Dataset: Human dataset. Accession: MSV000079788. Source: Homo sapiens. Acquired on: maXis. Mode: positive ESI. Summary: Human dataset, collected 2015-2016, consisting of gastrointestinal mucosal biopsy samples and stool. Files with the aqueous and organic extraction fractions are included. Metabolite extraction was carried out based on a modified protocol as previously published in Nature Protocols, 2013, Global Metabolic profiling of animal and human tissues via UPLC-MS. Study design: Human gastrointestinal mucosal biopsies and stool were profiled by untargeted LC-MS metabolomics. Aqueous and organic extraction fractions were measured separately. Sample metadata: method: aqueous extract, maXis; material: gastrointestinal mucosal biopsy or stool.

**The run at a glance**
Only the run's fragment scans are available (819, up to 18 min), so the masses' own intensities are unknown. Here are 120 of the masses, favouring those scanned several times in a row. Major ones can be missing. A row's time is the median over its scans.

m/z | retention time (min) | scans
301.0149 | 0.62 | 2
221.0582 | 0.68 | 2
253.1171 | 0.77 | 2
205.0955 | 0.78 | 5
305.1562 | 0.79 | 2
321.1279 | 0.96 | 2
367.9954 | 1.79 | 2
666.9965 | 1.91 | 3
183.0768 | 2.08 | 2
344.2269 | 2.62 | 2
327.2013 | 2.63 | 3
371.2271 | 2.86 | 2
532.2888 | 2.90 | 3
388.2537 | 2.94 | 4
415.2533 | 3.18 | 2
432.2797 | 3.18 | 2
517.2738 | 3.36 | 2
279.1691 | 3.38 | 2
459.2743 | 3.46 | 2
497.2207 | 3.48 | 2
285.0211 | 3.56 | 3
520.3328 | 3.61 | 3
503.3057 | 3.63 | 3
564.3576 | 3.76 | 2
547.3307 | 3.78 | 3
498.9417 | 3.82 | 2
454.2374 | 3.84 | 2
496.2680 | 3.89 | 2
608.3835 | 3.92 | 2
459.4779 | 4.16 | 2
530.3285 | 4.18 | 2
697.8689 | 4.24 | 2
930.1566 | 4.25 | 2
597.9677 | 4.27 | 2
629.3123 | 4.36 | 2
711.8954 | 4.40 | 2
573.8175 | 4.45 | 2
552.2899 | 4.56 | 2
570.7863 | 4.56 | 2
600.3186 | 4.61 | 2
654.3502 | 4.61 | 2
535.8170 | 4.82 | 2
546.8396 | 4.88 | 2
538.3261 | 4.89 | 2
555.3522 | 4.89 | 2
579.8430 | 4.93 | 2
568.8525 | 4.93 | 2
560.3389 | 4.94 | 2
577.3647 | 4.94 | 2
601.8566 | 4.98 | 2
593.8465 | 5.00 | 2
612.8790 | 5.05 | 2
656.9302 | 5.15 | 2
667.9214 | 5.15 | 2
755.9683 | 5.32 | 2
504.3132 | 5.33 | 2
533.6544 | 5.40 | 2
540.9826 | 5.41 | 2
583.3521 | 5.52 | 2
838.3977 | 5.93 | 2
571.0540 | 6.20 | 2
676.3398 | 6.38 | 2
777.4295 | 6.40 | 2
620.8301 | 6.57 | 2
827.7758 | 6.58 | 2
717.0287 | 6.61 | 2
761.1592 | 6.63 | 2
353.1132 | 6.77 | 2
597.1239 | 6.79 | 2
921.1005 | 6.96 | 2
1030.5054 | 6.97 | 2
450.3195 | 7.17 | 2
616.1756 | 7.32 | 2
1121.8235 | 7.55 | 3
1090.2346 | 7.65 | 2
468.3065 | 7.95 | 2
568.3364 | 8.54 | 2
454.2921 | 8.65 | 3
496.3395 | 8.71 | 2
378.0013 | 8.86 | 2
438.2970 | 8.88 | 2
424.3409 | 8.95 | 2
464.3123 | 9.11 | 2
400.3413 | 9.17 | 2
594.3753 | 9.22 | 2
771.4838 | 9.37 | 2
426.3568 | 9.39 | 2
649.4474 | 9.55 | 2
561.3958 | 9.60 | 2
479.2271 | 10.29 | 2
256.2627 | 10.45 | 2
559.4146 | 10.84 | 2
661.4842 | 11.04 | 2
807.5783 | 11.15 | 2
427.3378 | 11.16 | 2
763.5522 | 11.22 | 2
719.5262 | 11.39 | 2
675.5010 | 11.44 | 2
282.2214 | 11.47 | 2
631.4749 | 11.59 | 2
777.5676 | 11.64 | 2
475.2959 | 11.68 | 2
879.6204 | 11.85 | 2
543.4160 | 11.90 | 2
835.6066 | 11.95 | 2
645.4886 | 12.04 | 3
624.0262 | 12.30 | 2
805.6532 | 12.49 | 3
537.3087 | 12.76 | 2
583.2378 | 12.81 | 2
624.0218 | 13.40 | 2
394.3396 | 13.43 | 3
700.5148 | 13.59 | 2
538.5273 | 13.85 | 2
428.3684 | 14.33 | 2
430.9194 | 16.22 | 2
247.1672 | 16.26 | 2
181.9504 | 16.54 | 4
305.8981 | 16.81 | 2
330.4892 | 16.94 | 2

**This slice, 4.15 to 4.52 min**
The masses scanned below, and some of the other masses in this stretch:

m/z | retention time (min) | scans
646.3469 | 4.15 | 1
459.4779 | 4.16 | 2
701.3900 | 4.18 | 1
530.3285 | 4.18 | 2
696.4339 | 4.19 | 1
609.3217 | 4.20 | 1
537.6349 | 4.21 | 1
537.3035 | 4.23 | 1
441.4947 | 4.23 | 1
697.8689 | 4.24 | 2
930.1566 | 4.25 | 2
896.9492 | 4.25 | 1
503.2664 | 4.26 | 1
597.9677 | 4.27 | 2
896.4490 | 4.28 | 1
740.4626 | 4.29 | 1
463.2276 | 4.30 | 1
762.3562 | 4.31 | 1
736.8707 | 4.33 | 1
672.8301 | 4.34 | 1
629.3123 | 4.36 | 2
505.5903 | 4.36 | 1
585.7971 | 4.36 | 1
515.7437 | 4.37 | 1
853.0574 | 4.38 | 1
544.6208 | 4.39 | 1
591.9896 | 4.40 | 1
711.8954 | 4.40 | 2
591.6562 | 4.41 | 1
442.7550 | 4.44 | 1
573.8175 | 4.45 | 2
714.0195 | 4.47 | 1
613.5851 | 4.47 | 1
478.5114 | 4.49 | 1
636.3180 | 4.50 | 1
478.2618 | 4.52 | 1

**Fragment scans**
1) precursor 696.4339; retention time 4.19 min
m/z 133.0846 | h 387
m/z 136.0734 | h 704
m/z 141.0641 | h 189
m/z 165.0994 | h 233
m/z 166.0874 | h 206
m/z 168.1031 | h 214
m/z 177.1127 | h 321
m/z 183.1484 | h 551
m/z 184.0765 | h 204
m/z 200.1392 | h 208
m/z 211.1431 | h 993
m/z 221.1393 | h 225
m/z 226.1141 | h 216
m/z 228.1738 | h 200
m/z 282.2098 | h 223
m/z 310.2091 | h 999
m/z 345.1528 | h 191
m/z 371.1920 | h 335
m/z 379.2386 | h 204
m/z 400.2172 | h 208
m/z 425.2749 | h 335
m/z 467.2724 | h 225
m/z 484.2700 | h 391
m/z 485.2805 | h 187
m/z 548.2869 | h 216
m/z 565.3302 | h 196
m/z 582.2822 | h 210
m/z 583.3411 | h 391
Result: Tentative composition C30H66NO16+. This scan alone may not settle the call.

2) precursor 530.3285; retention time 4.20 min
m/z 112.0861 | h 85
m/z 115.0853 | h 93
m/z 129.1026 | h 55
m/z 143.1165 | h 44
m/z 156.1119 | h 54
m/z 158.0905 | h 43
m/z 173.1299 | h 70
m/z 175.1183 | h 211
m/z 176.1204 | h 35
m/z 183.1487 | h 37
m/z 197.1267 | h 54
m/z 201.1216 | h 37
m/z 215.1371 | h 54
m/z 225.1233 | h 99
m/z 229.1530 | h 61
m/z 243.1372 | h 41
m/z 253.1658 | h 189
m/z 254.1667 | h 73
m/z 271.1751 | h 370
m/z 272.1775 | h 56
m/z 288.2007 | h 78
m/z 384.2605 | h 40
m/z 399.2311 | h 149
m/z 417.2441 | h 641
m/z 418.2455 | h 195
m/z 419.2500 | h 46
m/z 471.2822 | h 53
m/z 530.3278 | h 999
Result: Likely formula C23H43N7O7 ([M+H]+, ion C23H44N7O7+). Estimated probability 0.90.
Peak assignments:
530.3278 C23H44N7O7+ (precursor)
471.2822 C22H39N4O7+ (loss of CH5N3)
417.2441 C17H33N6O6+
399.2311 C17H31N6O5+
384.2605 C18H34N5O4+
288.2007 C12H26N5O3+
271.1751 C12H23N4O3+
243.1372 C16H19O2+
229.1530 C11H21N2O3+
225.1233 C11H17N2O3+
183.1487 C10H19N2O+
175.1183 C6H15N4O2+
156.1119 C7H14N3O+
143.1165 C7H15N2O+
129.1026 C6H13N2O+
115.0853 C5H11N2O+
112.0861 C5H10N3+

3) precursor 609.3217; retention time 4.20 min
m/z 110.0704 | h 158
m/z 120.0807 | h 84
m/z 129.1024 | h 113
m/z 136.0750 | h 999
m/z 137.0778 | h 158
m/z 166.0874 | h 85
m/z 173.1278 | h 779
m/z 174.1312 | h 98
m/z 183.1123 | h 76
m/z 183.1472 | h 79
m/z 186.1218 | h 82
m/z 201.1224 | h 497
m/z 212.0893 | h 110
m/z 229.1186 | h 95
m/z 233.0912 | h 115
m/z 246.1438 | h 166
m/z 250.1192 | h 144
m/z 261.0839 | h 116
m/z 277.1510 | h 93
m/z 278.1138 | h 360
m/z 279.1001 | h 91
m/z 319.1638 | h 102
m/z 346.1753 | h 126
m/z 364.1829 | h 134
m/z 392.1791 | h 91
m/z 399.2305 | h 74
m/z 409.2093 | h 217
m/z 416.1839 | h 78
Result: Tentative composition C28H45N6O9+. Estimated probability 0.56.
Candidates for C28H44N6O9 [M+H]+, with the chance of each:
CCC(C)C(N)C(=O)NC(CO)C(=O)NC(Cc1ccc(O)cc1)C(=O)NC(CC(N)=O)C(=O)NC(CC(C)C)C(=O)O, p=0.07
CCC(C)C(NC(=O)C(CC(N)=O)NC(=O)C(Cc1ccc(O)cc1)NC(=O)C(NC(=O)C(N)CO)C(C)CC)C(=O)O (in silico), p=0.04
none of these, p=0.89
Peak assignments:
409.2093 C19H29N4O6+
346.1753 C18H24N3O4+
278.1138 C13H16N3O4+
277.1510 C10H21N4O5+
246.1438 C10H20N3O4+
233.0912 C12H13N2O3+
201.1224 C9H17N2O3+
183.1123 C9H15N2O2+
173.1278 C8H17N2O2+
136.0750 C8H10NO+
129.1024 C6H13N2O+
120.0807 C8H10N+
110.0704 C5H8N3+

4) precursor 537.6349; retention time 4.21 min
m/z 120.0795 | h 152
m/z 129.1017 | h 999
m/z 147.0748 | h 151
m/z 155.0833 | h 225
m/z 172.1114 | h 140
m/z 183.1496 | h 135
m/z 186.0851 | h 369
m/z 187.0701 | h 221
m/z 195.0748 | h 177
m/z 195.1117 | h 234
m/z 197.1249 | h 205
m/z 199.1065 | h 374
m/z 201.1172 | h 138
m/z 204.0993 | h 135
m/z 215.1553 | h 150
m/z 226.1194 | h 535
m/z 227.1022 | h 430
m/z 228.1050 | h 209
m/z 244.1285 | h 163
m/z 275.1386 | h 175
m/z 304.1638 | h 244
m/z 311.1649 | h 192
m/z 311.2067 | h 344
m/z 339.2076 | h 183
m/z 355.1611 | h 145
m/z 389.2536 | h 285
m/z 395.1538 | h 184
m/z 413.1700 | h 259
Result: Fragments with one fitting formula: 147.0748 C5H11N2O3+.

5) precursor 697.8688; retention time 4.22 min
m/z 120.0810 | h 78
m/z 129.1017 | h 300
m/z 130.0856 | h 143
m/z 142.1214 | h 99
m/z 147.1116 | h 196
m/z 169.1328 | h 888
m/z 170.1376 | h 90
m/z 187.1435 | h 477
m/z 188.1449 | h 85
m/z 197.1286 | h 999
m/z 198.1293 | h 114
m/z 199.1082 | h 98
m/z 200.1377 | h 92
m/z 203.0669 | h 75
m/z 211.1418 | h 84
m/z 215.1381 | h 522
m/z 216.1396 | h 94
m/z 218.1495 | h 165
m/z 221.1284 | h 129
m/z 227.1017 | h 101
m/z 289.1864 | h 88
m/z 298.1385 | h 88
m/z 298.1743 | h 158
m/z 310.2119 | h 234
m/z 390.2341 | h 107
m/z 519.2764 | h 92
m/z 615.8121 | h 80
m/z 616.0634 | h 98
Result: Fragments with one fitting formula: 147.1116 C6H15N2O2+, 120.0810 C8H10N+.

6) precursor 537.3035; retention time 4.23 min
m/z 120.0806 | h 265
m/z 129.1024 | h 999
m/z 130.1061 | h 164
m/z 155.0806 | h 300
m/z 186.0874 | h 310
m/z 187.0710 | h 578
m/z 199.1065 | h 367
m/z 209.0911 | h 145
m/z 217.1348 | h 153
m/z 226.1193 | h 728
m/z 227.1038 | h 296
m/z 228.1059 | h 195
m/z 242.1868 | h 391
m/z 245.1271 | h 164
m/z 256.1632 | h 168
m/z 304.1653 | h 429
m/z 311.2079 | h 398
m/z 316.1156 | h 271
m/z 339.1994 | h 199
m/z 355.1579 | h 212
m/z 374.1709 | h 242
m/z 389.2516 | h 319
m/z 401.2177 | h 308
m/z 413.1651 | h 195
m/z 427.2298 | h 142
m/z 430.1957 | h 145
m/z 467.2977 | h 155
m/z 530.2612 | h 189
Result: Fragments with one fitting formula: 120.0806 C8H10N+. Often a marker: 120.0806 (phenylalanine immonium); isomers are possible.

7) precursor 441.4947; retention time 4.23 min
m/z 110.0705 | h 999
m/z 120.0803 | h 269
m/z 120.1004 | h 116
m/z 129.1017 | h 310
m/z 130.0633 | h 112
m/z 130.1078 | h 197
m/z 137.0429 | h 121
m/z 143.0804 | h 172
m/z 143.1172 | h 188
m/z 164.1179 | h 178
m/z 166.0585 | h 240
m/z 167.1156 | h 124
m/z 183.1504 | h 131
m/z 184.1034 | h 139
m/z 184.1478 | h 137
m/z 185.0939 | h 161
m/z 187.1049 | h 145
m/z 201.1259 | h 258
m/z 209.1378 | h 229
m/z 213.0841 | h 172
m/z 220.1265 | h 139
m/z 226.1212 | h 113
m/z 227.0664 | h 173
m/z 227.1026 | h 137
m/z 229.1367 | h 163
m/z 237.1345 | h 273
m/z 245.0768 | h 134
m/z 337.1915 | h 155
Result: Fragments with one fitting formula: 120.1004 C5H14NO2+, 120.0803 C8H10N+. Often a marker: 120.0803 (phenylalanine immonium); isomers are possible.

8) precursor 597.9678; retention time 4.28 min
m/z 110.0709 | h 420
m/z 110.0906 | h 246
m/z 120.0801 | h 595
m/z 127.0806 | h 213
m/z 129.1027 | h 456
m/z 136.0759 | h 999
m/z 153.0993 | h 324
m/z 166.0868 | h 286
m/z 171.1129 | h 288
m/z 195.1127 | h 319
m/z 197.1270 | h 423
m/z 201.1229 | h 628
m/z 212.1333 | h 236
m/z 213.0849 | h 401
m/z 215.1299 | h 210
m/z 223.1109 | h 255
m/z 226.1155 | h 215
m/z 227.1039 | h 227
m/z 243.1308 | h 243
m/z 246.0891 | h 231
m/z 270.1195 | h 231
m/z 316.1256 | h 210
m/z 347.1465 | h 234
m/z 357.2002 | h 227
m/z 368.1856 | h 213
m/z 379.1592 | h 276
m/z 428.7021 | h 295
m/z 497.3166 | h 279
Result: Fragments with one fitting formula: 129.1027 C6H13N2O+, 120.0801 C8H10N+. Often a marker: 120.0801 (phenylalanine immonium); isomers are possible.

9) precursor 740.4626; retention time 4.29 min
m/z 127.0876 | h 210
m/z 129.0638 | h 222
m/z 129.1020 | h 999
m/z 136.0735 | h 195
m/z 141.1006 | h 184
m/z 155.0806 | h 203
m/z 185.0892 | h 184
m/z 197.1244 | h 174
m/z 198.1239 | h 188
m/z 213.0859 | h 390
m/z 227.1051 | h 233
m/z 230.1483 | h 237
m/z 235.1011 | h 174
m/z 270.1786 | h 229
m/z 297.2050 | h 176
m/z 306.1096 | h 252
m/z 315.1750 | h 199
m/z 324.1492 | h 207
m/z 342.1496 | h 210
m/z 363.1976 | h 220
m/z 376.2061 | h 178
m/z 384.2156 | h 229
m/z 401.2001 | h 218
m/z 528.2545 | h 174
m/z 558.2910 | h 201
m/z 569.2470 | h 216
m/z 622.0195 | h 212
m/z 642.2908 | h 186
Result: Tentative composition C32H70NO17+. This scan alone may not settle the call.

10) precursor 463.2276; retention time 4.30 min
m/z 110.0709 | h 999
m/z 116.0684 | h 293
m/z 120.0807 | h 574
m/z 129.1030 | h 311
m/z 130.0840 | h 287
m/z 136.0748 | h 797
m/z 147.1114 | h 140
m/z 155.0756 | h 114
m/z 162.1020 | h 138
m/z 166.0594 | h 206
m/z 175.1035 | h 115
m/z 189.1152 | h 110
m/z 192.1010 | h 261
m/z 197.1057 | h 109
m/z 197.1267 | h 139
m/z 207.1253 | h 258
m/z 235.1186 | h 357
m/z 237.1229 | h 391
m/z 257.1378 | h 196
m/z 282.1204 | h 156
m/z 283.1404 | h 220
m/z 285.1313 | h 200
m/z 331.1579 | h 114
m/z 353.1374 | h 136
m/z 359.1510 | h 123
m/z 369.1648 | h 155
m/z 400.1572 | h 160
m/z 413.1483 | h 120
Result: Tentative formulas, best first: C21H31N6O6+, score 0.44. Fragments with one fitting formula: 147.1114 C6H15N2O2+, 129.1030 C6H13N2O+, 120.0807 C8H10N+. Often a marker: 120.0807 (phenylalanine immonium); isomers are possible.

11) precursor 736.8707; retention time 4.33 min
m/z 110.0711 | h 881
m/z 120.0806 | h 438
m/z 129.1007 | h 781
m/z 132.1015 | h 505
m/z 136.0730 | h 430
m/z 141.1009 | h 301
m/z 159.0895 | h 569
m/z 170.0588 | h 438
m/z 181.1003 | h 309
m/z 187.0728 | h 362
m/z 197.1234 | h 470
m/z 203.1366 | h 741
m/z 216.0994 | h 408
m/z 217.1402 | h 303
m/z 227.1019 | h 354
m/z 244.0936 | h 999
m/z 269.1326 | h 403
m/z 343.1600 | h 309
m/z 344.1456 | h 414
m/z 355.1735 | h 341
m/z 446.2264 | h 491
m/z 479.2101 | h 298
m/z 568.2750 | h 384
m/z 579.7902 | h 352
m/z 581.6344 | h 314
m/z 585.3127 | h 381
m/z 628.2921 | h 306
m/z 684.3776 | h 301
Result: Fragments with one fitting formula: 120.0806 C8H10N+. Often a marker: 120.0806 (phenylalanine immonium); isomers are possible.

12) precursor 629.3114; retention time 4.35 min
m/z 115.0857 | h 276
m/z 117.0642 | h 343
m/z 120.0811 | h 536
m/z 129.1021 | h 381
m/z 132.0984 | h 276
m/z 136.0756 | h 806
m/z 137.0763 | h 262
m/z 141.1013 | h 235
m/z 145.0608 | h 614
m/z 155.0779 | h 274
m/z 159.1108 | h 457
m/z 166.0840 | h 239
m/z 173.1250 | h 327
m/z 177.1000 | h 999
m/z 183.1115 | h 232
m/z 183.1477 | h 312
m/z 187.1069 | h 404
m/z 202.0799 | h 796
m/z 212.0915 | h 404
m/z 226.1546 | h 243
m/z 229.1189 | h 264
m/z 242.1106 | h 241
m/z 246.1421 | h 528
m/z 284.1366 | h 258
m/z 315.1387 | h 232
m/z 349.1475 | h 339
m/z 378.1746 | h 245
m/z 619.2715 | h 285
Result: Fragments with one fitting formula: 120.0811 C8H10N+, 117.0642 C4H9N2O2+, 115.0857 C5H11N2O+. Often a marker: 120.0811 (phenylalanine immonium); isomers are possible.

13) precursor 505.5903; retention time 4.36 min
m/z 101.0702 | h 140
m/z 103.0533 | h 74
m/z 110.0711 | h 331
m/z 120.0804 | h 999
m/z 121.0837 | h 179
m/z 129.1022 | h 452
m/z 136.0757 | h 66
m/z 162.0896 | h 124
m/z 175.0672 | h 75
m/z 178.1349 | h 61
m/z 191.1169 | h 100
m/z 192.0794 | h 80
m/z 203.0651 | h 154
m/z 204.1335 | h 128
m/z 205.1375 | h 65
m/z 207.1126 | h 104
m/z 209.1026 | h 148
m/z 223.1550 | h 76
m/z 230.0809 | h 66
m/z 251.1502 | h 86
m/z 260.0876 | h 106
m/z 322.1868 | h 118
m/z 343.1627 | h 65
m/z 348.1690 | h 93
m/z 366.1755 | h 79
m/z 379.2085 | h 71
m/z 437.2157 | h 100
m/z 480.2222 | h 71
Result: Fragments with one fitting formula: 120.0804 C8H10N+, 101.0702 C4H9N2O+. Often a marker: 120.0804 (phenylalanine immonium); isomers are possible.

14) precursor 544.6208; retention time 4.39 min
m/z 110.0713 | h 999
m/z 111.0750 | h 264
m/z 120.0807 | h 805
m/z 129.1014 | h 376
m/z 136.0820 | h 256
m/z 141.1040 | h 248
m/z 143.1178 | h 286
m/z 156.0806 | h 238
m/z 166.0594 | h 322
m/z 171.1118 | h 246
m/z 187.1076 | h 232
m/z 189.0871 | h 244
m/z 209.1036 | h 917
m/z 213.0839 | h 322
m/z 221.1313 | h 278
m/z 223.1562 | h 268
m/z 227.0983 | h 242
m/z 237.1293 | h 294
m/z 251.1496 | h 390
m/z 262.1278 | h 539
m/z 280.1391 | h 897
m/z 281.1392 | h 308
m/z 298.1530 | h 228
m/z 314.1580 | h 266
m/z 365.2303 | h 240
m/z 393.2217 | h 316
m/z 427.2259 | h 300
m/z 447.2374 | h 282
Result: Fragments with one fitting formula: 156.0806 C11H10N+, 120.0807 C8H10N+. Often a marker: 120.0807 (phenylalanine immonium); isomers are possible.

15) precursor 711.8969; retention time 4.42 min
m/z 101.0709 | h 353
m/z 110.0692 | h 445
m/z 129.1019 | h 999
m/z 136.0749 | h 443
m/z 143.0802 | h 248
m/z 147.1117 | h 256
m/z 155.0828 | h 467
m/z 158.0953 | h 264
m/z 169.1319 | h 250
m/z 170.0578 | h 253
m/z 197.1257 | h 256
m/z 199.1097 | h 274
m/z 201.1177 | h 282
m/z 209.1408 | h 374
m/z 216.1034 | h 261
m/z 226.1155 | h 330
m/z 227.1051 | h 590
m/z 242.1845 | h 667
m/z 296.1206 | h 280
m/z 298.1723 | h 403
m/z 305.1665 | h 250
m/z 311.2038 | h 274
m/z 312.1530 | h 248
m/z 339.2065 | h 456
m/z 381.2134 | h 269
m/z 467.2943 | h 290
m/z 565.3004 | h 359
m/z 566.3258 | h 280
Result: Fragments with one fitting formula: 147.1117 C6H15N2O2+, 101.0709 C4H9N2O+.

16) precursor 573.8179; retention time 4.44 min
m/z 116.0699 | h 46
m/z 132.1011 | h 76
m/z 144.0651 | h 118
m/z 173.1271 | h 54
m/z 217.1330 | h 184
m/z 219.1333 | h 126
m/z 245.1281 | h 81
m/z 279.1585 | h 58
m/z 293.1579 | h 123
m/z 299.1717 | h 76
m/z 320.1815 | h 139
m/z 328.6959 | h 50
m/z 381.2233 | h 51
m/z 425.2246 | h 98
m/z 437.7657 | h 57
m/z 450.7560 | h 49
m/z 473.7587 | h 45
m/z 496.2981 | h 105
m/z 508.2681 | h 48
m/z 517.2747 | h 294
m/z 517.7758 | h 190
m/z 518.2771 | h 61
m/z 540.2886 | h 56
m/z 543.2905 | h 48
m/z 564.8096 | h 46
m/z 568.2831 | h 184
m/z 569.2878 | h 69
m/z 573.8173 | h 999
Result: Fragments with one fitting formula: 144.0651 C6H10NO3+, 116.0699 C5H10NO2+.

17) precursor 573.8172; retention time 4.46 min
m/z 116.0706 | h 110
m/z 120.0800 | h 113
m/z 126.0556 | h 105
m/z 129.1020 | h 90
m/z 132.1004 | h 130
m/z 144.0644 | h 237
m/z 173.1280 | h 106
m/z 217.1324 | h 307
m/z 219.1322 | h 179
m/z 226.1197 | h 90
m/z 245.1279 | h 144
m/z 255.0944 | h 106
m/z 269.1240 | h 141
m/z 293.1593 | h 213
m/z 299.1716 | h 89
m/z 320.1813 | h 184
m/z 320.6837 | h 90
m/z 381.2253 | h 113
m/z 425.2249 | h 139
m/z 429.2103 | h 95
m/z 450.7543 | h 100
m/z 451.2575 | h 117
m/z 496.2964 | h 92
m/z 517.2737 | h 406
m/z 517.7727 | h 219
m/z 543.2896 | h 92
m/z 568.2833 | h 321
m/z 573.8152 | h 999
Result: Fragments with one fitting formula: 126.0556 C6H8NO2+, 116.0706 C5H10NO2+.

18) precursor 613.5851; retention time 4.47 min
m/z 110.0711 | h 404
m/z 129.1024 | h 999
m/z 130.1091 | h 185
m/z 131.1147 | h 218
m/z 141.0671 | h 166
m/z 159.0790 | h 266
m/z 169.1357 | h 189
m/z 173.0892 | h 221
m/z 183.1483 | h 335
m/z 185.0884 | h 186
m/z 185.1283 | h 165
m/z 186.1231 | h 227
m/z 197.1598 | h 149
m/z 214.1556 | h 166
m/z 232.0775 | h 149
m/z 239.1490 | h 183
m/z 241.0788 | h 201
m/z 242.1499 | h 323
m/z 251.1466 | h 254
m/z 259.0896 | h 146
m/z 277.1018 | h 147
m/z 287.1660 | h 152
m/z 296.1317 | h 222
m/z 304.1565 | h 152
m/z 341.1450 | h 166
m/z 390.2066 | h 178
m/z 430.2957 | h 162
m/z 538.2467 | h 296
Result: Tentative formulas, best first: C37H77N2O4+, score 0.17.

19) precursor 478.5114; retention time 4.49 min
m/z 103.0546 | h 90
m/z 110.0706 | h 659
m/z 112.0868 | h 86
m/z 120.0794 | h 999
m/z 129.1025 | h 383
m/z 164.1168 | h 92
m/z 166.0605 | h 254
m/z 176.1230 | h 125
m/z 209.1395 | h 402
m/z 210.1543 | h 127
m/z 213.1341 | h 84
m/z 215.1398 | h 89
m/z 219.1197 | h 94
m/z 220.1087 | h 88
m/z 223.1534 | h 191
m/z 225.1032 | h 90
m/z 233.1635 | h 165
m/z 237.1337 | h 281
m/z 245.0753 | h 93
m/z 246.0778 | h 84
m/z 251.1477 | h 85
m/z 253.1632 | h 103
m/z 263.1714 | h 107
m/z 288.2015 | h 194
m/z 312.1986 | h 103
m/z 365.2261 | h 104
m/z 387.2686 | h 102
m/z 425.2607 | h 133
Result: Fragments with one fitting formula: 103.0546 C8H7+.

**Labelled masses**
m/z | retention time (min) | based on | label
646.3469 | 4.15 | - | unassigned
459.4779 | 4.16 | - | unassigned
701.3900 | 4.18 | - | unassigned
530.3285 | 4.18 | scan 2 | probably C23H43N7O7 [M+H]+
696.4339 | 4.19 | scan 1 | tentatively C30H66NO16+, in a PEG-type series, so probably a contaminant
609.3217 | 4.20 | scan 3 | tentatively C28H45N6O9+
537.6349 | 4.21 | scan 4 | unassigned
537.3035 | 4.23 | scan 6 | unassigned
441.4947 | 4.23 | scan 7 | unassigned
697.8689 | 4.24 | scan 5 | unassigned
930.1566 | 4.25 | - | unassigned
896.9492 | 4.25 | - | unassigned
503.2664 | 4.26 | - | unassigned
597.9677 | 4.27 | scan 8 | unassigned
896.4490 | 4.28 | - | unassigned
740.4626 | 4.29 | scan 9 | tentatively C32H70NO17+, in a PEG-type series, so probably a contaminant
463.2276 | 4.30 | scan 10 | unassigned
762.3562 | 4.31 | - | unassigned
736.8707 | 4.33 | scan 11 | unassigned
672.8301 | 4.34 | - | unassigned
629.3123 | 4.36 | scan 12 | unassigned
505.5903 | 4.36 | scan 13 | unassigned
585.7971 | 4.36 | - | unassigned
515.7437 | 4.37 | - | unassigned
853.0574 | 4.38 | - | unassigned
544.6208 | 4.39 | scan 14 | unassigned
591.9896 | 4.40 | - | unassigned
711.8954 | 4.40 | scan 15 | unassigned
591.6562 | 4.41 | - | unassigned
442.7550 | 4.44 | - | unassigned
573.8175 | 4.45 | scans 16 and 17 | unassigned
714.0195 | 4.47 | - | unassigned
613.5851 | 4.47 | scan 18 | unassigned
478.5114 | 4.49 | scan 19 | unassigned
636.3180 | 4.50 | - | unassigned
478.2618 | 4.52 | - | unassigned